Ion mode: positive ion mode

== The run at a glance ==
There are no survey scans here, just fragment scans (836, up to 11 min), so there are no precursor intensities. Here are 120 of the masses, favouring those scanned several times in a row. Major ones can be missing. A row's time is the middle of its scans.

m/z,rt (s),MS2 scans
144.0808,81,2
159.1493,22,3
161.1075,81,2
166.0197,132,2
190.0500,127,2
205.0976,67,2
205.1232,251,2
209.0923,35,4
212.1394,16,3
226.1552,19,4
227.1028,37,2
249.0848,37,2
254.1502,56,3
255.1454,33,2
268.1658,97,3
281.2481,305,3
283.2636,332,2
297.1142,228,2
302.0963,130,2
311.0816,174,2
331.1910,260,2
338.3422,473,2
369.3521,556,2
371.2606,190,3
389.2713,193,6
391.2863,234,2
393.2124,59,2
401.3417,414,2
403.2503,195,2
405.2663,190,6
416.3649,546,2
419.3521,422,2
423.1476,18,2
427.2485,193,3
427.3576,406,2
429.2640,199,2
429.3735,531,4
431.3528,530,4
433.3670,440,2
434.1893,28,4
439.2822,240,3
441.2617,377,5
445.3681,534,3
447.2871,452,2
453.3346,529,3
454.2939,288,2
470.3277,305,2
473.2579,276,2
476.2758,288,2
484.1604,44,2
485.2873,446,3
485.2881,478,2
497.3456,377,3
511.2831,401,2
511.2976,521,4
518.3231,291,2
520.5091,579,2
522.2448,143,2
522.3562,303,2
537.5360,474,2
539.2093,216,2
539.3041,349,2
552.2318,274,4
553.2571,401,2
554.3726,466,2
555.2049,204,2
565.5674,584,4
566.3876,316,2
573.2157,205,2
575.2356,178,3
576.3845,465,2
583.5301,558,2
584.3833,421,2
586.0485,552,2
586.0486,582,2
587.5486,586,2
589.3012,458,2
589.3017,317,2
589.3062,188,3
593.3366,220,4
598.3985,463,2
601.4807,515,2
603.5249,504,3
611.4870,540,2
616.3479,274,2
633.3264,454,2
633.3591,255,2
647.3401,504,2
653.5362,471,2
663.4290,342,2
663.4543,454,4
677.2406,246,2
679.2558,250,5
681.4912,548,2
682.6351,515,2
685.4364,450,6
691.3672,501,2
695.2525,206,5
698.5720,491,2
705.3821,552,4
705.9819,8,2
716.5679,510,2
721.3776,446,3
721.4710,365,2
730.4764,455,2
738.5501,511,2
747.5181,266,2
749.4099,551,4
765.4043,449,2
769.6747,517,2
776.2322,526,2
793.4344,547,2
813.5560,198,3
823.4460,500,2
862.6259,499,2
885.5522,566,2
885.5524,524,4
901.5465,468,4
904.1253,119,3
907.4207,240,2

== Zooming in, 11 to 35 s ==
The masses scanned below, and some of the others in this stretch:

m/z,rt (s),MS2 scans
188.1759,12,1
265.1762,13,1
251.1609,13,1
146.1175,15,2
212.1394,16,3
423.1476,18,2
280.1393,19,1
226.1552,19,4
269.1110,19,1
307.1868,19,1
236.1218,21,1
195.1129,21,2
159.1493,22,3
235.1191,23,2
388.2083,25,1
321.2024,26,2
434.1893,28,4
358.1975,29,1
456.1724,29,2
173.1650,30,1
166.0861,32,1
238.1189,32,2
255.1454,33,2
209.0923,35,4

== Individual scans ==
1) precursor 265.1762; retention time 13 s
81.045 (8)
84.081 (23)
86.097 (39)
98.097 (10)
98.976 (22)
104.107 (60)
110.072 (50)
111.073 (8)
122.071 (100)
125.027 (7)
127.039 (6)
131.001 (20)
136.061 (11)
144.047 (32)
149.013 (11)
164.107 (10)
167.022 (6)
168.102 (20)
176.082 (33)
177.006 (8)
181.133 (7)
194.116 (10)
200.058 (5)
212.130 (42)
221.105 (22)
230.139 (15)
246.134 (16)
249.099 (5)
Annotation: Neutral losses: H2O + NH3 to 230.139. Fragments with one fitting formula: 104.107 C5H14NO+, 98.097 C6H12N+, 86.097 C5H12N+, 84.081 C5H10N+. Commonly read as 104.107 (choline), 86.097 (leucine or isoleucine immonium), 84.081 (lysine or pipecolate immonium), though other structures fit. Formula: undetermined. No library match.

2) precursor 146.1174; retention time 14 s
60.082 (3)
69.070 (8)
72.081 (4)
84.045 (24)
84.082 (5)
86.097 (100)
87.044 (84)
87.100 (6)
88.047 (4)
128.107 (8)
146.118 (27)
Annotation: Composition C7H16NO2+; not identified further. Confidence 1.00.
Peaks:
- 146.118 C7H16NO2+ precursor
- 128.107 C7H14NO+ loss of H2O
- 87.044 C4H7O2+ loss of C3H9N
- 86.097 C5H12N+ loss of C2H4O2
- 84.082 C5H10N+ loss of C2H6O2
- 84.045 C4H6NO+
- 69.070 C5H9+ loss of C2H7NO2

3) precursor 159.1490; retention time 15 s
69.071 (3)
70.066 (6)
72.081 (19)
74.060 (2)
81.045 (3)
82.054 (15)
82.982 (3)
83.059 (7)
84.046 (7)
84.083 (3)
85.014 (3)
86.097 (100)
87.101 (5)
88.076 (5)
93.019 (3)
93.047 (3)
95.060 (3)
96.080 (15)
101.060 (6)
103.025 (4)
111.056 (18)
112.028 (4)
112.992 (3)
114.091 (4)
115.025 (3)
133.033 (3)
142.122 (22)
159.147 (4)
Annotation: C8H19N2O+; most likely C8H18N2O as [M+H]+. No structure assigned. Confidence 0.91.
Peaks:
- 142.122 C8H16NO+ loss of NH3
- 114.091 C6H12NO+ loss of C2H7N
- 96.080 C6H10N+
- 88.076 C4H10NO+ loss of C4H9N
- 86.097 C5H12N+ loss of C3H7NO
- 72.081 C4H10N+ loss of C4H9NO
- 70.066 C4H8N+ loss of C4H11NO
Chance of each structure for C8H18N2O [M+H]+:
- C3:0 Cadaverine, CCC(=O)NCCCCCN 0.12
- CC(=O)CNCCCCCN (in silico) 0.08
- none of these 0.80

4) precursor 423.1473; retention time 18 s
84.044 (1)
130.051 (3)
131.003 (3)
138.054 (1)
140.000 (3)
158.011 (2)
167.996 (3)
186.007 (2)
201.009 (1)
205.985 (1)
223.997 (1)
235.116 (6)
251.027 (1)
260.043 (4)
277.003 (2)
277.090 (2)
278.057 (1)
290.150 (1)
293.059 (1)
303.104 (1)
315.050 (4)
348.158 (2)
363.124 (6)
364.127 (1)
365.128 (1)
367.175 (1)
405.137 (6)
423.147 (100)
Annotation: Composition C15H28NaO12+; not identified further. This scan alone may not settle the call.

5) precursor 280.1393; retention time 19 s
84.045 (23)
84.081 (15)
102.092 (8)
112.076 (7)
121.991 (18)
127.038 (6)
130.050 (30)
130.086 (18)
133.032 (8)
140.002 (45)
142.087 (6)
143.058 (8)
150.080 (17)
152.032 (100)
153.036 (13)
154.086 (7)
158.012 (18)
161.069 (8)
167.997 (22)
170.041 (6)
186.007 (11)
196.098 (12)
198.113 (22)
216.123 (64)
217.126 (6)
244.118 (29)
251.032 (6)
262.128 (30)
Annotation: C11H22NO7+; most likely C11H21NO7 as [M+H]+. No structure assigned. Confidence 0.95. Likely class: Carboxylic acids and derivatives.
Peaks:
- 262.128 C11H20NO6+ loss of H2O
- 244.118 C11H18NO5+ loss of 2 H2O
- 216.123 C10H18NO4+ loss of CH2O2 + H2O
- 198.113 C10H16NO3+
- 154.086 C8H12NO2+
- 142.087 C7H12NO2+
- 130.086 C6H12NO2+
- 130.050 C5H8NO3+
- 127.038 C6H7O3+
- 112.076 C6H10NO+
- 102.092 C5H12NO+
- 84.081 C5H10N+
- 84.045 C4H6NO+
Chance of each structure for C11H21NO7 [M+H]+:
- CC(C)C(NCC(=O)C(O)C(O)C(O)CO)C(=O)O 0.08
- N-(1-Deoxy-1-fructosyl)valine, CC(C)C(NCC1(O)OC(CO)C(O)C1O)C(=O)O 0.08
- N-(1-deoxy-fructopyranos-1-yl)-valine betaine, CC(C)C(NCC1(O)OCC(O)C(O)C1O)C(=O)O 0.06
- CC(C)C(NC(C=O)C(O)C(O)C(O)CO)C(=O)O 0.05
- none of these 0.73

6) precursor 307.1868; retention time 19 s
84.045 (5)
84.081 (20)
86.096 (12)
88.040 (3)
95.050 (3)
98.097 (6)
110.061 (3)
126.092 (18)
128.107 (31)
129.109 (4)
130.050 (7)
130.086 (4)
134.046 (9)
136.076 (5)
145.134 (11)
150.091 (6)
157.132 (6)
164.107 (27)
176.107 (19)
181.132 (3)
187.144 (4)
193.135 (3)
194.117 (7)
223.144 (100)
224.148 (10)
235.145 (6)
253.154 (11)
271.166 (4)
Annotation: C13H27N2O6+; most likely C13H26N2O6 as [M+H]+. No structure assigned. Confidence 0.98. Likely class: Organooxygen compounds.
Peaks:
- 271.166 C13H23N2O4+ loss of 2 H2O
- 253.154 C13H21N2O3+ loss of 3 H2O
- 235.145 C13H19N2O2+
- 223.144 C12H19N2O2+
- 194.117 C11H16NO2+
- 187.144 C9H19N2O2+
- 176.107 C11H14NO+
- 164.107 C10H14NO+
- 150.091 C9H12NO+
- 145.134 C7H17N2O+
- 136.076 C8H10NO+
- 130.050 C5H8NO3+
- 128.107 C7H14NO+
- 126.092 C7H12NO+
- 98.097 C6H12N+
- 86.096 C5H12N+
- 84.081 C5H10N+
- 84.045 C4H6NO+
Chance of each structure for C13H26N2O6 [M+H]+:
- CC(=O)NCCCCCNCC(=O)C(O)C(O)C(O)CO (in silico) 0.17
- CC(=O)NCCCCCNC(C=O)C(O)C(O)C(O)CO (in silico) 0.06
- none of these 0.77

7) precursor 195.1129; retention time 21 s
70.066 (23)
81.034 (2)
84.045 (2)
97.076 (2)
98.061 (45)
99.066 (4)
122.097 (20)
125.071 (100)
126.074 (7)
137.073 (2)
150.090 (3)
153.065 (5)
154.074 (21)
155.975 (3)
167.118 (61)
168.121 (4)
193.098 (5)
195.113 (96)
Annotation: C10H15N2O2+; most likely C10H14N2O2 as [M+H]+. No structure assigned. Confidence 0.97. Likely class: Carboxylic acids and derivatives.
Peaks:
- 195.113 C10H15N2O2+ precursor
- 167.118 C9H15N2O+ loss of CO
- 154.074 C7H10N2O2+•
- 125.071 C6H9N2O+ loss of C4H6O
- 122.097 C8H12N+ loss of C2H3NO2
- 98.061 C5H8NO+ loss of C5H7NO
- 70.066 C4H8N+
Chance of each structure for C10H14N2O2 [M+H]+:
- O=C1C2CCCN2C(=O)C2CCCN12 0.28
- C=CCC1NC(=O)C2CCCN2C1=O 0.18
- none of these 0.54

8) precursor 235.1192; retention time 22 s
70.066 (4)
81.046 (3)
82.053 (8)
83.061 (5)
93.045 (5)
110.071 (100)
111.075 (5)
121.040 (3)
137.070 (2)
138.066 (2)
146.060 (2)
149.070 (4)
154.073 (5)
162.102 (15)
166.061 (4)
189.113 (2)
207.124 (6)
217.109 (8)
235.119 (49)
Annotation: Putatively Cyclo(his-pro) (C11H14N4O2, [M+H]+): O=C1NC(Cc2cnc[nH]2)C(=O)N2CCCC12.
Peaks:
- 235.119 C11H15N4O2+ precursor
- 217.109 C11H13N4O+ loss of H2O
- 207.124 C10H15N4O+ loss of CO
- 166.061 C7H8N3O2+ loss of C4H7N
- 162.102 C9H12N3+ loss of C2H3NO2
- 149.070 C8H9N2O+ loss of C3H6N2O
- 138.066 C6H8N3O+ loss of C5H7NO
- 137.070 C7H9N2O+ loss of C4H6N2O
- 121.040 C6H5N2O+
- 110.071 C5H8N3+
- 93.045 C5H5N2+
- 83.061 C4H7N2+
- 81.046 C4H5N2+
- 70.066 C4H8N+

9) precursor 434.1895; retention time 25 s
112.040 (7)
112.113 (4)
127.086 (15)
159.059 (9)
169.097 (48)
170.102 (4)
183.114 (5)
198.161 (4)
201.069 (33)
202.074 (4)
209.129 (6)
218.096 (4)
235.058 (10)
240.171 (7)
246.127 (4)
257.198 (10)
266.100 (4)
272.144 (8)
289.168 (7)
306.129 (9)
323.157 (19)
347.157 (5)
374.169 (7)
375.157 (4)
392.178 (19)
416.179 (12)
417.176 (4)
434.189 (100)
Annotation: C17H32N5O4S2+; most likely C17H31N5O4S2 as [M+H]+. No structure assigned. Confidence 0.84.
Peaks:
- 434.189 C17H32N5O4S2+ precursor
- 416.179 C17H30N5O3S2+ loss of H2O
- 392.178 C15H30N5O3S2+ loss of C2H2O
- 374.169 C15H28N5O2S2+ loss of C2H4O2
- 347.157 C14H27N4O2S2+ loss of C3H5NO2
- 323.157 C12H27N4O2S2+
- 272.144 C12H22N3O2S+
- 266.100 C9H20N3O2S2+
- 257.198 C12H25N4O2+
- 246.127 C10H20N3O2S+
- 240.171 C12H22N3O2+
- 209.129 C11H17N2O2+
- 198.161 C10H20N3O+
- 183.114 C9H15N2O2+
- 169.097 C8H13N2O2+
- 159.059 C6H11N2OS+
- 127.086 C6H11N2O+
- 112.113 C7H14N+
- 112.040 C5H6NO2+

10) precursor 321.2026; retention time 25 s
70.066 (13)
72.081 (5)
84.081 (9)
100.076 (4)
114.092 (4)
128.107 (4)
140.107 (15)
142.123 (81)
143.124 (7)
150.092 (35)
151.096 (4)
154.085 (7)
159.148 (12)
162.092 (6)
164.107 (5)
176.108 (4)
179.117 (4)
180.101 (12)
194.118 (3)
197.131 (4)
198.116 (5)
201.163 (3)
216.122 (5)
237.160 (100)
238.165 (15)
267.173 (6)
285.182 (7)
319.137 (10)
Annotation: C14H29N2O6+; most likely C14H28N2O6 as [M+H]+. No structure assigned. Confidence 0.96. Likely class: Organooxygen compounds.
Peaks:
- 285.182 C14H25N2O4+ loss of 2 H2O
- 237.160 C13H21N2O2+
- 216.122 C10H18NO4+
- 164.107 C10H14NO+
- 162.092 C10H12NO+
- 150.092 C9H12NO+
- 142.123 C8H16NO+
- 140.107 C8H14NO+
- 100.076 C5H10NO+
- 84.081 C5H10N+
- 72.081 C4H10N+
- 70.066 C4H8N+

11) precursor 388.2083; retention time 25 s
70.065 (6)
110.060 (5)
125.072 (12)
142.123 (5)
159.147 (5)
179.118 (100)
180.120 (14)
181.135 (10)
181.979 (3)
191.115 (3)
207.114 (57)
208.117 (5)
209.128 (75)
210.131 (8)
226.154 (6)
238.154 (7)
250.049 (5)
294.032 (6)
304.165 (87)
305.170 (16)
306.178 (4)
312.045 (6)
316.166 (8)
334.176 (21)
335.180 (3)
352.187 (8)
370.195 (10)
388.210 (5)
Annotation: C17H30N3O7+; most likely C17H29N3O7 as [M+H]+. No structure assigned. Confidence 0.82. Likely class: Carboxylic acids and derivatives.
Peaks:
- 388.210 C17H30N3O7+ precursor
- 352.187 C17H26N3O5+ loss of 2 H2O
- 334.176 C17H24N3O4+ loss of 3 H2O
- 316.166 C17H22N3O3+
- 304.165 C16H22N3O3+
- 238.154 C12H20N3O2+
- 209.128 C11H17N2O2+
- 207.114 C11H15N2O2+
- 181.135 C10H17N2O+
- 179.118 C10H15N2O+
- 142.123 C8H16NO+
- 125.072 C6H9N2O+
- 110.060 C6H8NO+
- 70.065 C4H8N+
Chance of each structure for C17H29N3O7 [M+H]+:
- O=C(CNCCCCC1NC(=O)C2CCCN2C1=O)C(O)C(O)C(O)CO (in silico) 0.20
- none of these 0.80

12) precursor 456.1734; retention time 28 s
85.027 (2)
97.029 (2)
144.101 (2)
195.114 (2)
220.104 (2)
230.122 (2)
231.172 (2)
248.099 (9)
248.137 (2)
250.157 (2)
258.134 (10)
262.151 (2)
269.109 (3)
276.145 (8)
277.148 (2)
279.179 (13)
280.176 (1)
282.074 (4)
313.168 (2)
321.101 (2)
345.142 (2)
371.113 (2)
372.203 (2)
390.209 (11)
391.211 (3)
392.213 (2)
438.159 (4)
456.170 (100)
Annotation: Comes out with scan 9, and the two masses fit one molecule, C17H31N5O4S2, as [M+H]+ there and [M+Na]+ here. That would make the ion C17H31N5NaO4S2+.
Peaks:
- 456.170 C17H31N5NaO4S2+ precursor
- 438.159 C17H29N5NaO3S2+ loss of H2O
- 345.142 C14H25N4O2S2+
- 313.168 C12H26N4NaO2S+
- 282.074 C12H16N3OS2+
- 279.179 C12H24N4NaO2+
- 220.104 C6H14N5O4+
- 144.101 C7H14NO2+
- 97.029 C5H5O2+

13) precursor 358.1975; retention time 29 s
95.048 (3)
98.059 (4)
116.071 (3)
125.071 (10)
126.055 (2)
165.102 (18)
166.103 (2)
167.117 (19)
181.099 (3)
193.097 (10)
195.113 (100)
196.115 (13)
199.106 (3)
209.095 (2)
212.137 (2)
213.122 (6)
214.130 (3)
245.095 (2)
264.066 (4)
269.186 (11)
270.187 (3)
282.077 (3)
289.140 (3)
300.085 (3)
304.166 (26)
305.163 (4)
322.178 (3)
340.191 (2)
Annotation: Ion formula probably C16H28N3O6+. Confidence 0.83.
Peaks:
- 304.166 C16H22N3O3+ loss of 3 H2O
- 269.186 C14H25N2O3+ loss of C2H3NO3
- 195.113 C10H15N2O2+
- 193.097 C10H13N2O2+
- 167.117 C9H15N2O+
- 165.102 C9H13N2O+
- 125.071 C6H9N2O+

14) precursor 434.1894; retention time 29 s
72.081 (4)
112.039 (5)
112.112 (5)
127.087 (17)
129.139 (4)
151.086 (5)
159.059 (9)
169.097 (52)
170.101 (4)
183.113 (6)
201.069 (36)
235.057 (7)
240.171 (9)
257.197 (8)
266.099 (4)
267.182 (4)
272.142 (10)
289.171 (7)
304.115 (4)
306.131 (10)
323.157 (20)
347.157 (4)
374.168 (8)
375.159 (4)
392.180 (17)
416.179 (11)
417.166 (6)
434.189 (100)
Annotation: C17H32N5O4S2+; most likely C17H31N5O4S2 as [M+H]+. No structure assigned. Confidence 0.85. Likely class: Carboxylic acids and derivatives.
Peaks:
- 434.189 C17H32N5O4S2+ precursor
- 416.179 C17H30N5O3S2+ loss of H2O
- 392.180 C15H30N5O3S2+ loss of C2H2O
- 374.168 C15H28N5O2S2+ loss of C2H4O2
- 347.157 C14H27N4O2S2+ loss of C3H5NO2
- 323.157 C12H27N4O2S2+
- 306.131 C12H24N3O2S2+
- 304.115 C12H22N3O2S2+
- 289.171 C12H25N4O2S+
- 272.142 C12H22N3O2S+
- 267.182 C13H23N4O2+
- 266.099 C9H20N3O2S2+
- 257.197 C12H25N4O2+
- 240.171 C12H22N3O2+
- 183.113 C9H15N2O2+
- 169.097 C8H13N2O2+
- 159.059 C6H11N2OS+
- 151.086 C8H11N2O+
- 129.139 C7H17N2+
- 127.087 C6H11N2O+
- 112.112 C7H14N+
- 112.039 C5H6NO2+
- 72.081 C4H10N+

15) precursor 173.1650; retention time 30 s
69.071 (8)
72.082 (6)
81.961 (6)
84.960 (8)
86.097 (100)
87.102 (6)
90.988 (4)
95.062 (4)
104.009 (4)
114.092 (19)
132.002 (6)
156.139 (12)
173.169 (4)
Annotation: Neutral losses: NH3 to 156.139, C3H9N to 114.092. Tentative formulas, best first: C9H21N2O+, score 0.75. If right, neutral C9H20N2O, [M+H]+. Assuming C9H21N2O+: peaks explained: 156.139 C9H18NO+, 114.092 C6H12NO+, 86.097 C5H12N+. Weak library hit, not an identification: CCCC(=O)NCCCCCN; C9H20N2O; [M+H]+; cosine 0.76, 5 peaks.

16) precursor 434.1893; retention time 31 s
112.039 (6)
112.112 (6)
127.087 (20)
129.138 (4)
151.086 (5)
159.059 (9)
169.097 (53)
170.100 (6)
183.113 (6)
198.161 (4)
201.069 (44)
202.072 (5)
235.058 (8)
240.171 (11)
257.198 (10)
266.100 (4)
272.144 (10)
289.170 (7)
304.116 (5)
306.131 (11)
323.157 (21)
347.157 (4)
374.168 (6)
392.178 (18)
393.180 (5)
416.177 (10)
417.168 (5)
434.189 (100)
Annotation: C17H32N5O4S2+; most likely C17H31N5O4S2 as [M+H]+. No structure assigned. Confidence 0.85. Likely class: Carboxylic acids and derivatives.
Peaks:
- 434.189 C17H32N5O4S2+ precursor
- 416.177 C17H30N5O3S2+ loss of H2O
- 392.178 C15H30N5O3S2+ loss of C2H2O
- 374.168 C15H28N5O2S2+ loss of C2H4O2
- 347.157 C14H27N4O2S2+ loss of C3H5NO2
- 323.157 C12H27N4O2S2+
- 306.131 C12H24N3O2S2+
- 304.116 C12H22N3O2S2+
- 289.170 C12H25N4O2S+
- 272.144 C12H22N3O2S+
- 266.100 C9H20N3O2S2+
- 257.198 C12H25N4O2+
- 240.171 C12H22N3O2+
- 198.161 C10H20N3O+
- 183.113 C9H15N2O2+
- 169.097 C8H13N2O2+
- 159.059 C6H11N2OS+
- 151.086 C8H11N2O+
- 129.138 C7H17N2+
- 127.087 C6H11N2O+
- 112.112 C7H14N+
- 112.039 C5H6NO2+

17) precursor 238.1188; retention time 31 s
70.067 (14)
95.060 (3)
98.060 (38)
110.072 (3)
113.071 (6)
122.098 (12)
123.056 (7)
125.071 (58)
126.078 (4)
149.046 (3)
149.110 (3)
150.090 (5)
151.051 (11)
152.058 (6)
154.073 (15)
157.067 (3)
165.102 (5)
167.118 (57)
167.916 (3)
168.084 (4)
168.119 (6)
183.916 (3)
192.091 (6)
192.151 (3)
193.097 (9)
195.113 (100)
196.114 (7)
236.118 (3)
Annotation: Ion formula probably C11H16N3O3+. Confidence 0.68.
Peaks:
- 195.113 C10H15N2O2+ loss of HNCO
- 193.097 C10H13N2O2+ loss of CH3NO
- 167.118 C9H15N2O+ loss of C2HNO2
- 165.102 C9H13N2O+ loss of C2H3NO2
- 154.073 C7H10N2O2+•
- 151.051 C7H7N2O2+ loss of C4H9NO
- 125.071 C6H9N2O+
- 123.056 C6H7N2O+
- 122.098 C8H12N+
- 113.071 C5H9N2O+
- 98.060 C5H8NO+

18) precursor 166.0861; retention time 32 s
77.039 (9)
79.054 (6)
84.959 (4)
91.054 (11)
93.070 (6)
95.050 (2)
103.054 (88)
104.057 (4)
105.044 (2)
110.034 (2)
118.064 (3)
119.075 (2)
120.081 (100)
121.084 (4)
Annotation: Level 2: Phenylalanine | C9H11NO2 | [M+H]+ | NC(Cc1ccccc1)C(=O)O Regioisomers cannot be ruled out by MS2.
Peaks:
- 120.081 C8H10N+ phenylalanine immonium
- 103.054 C8H7+ loss of CH5NO2
- 93.070 C7H9+ loss of C2H3NO2
- 91.054 C7H7+ benzyl/tropylium
- 79.054 C6H7+ loss of C3H5NO2

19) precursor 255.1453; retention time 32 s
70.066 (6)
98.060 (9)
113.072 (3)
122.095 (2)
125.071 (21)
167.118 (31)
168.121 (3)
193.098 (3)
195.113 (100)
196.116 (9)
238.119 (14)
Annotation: Composition C11H19N4O3+; not identified further. Confidence 0.99.
Peaks:
- 238.119 C11H16N3O3+ loss of NH3
- 195.113 C10H15N2O2+ loss of CH4N2O
- 167.118 C9H15N2O+ loss of C2H4N2O2
- 125.071 C6H9N2O+
- 98.060 C5H8NO+
- 70.066 C4H8N+
Chance of each structure for C11H18N4O3 [M+H]+:
- NC(O)=NCCCC1NC(=O)C2CCCN2C1=O (in silico) 0.12
- none of these 0.88

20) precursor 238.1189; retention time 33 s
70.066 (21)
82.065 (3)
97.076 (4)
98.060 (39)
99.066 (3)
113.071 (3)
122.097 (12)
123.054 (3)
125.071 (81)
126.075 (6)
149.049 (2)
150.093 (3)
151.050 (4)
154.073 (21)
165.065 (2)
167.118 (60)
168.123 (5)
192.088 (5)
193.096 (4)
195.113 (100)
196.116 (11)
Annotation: Ion formula probably C11H16N3O3+. Confidence 0.68.
Peaks:
- 195.113 C10H15N2O2+ loss of HNCO
- 167.118 C9H15N2O+ loss of C2HNO2
- 154.073 C7H10N2O2+•
- 151.050 C7H7N2O2+ loss of C4H9NO
- 125.071 C6H9N2O+
- 122.097 C8H12N+
- 98.060 C5H8NO+
- 97.076 C5H9N2+
- 70.066 C4H8N+

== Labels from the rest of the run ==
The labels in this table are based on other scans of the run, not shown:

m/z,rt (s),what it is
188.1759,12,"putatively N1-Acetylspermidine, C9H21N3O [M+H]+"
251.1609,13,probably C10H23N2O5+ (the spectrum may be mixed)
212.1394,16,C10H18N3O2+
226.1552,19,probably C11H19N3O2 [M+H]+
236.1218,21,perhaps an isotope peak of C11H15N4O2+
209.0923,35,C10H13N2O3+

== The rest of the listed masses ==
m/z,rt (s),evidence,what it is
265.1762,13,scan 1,no label
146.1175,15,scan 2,C7H16NO2+
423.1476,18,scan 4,probably C15H28NaO12+
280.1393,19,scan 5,probably C11H21NO7 [M+H]+
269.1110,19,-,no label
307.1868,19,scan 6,probably C13H26N2O6 [M+H]+
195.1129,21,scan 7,probably C10H14N2O2 [M+H]+
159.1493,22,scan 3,probably C8H18N2O [M+H]+
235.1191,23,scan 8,"putatively Cyclo(his-pro), C11H14N4O2 [M+H]+"
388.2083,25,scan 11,probably C17H29N3O7 [M+H]+
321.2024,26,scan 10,probably C14H28N2O6 [M+H]+
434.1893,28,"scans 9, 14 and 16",probably C17H31N5O4S2 [M+H]+
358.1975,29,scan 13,tentatively C16H28N3O6+
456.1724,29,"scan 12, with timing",probably [M+Na]+ of the molecule that gives 434.1893 (C17H31N5O4S2)
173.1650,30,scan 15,no label
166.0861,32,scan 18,"putatively Phenylalanine, C9H11NO2 [M+H]+"
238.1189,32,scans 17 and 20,tentatively C11H16N3O3+
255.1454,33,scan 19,C11H19N4O3+

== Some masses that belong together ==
- At 28 s, 2 masses probably come from one molecule, C17H31N5O4S2: 434.1893 [M+H]+ and 456.1724 [M+Na]+.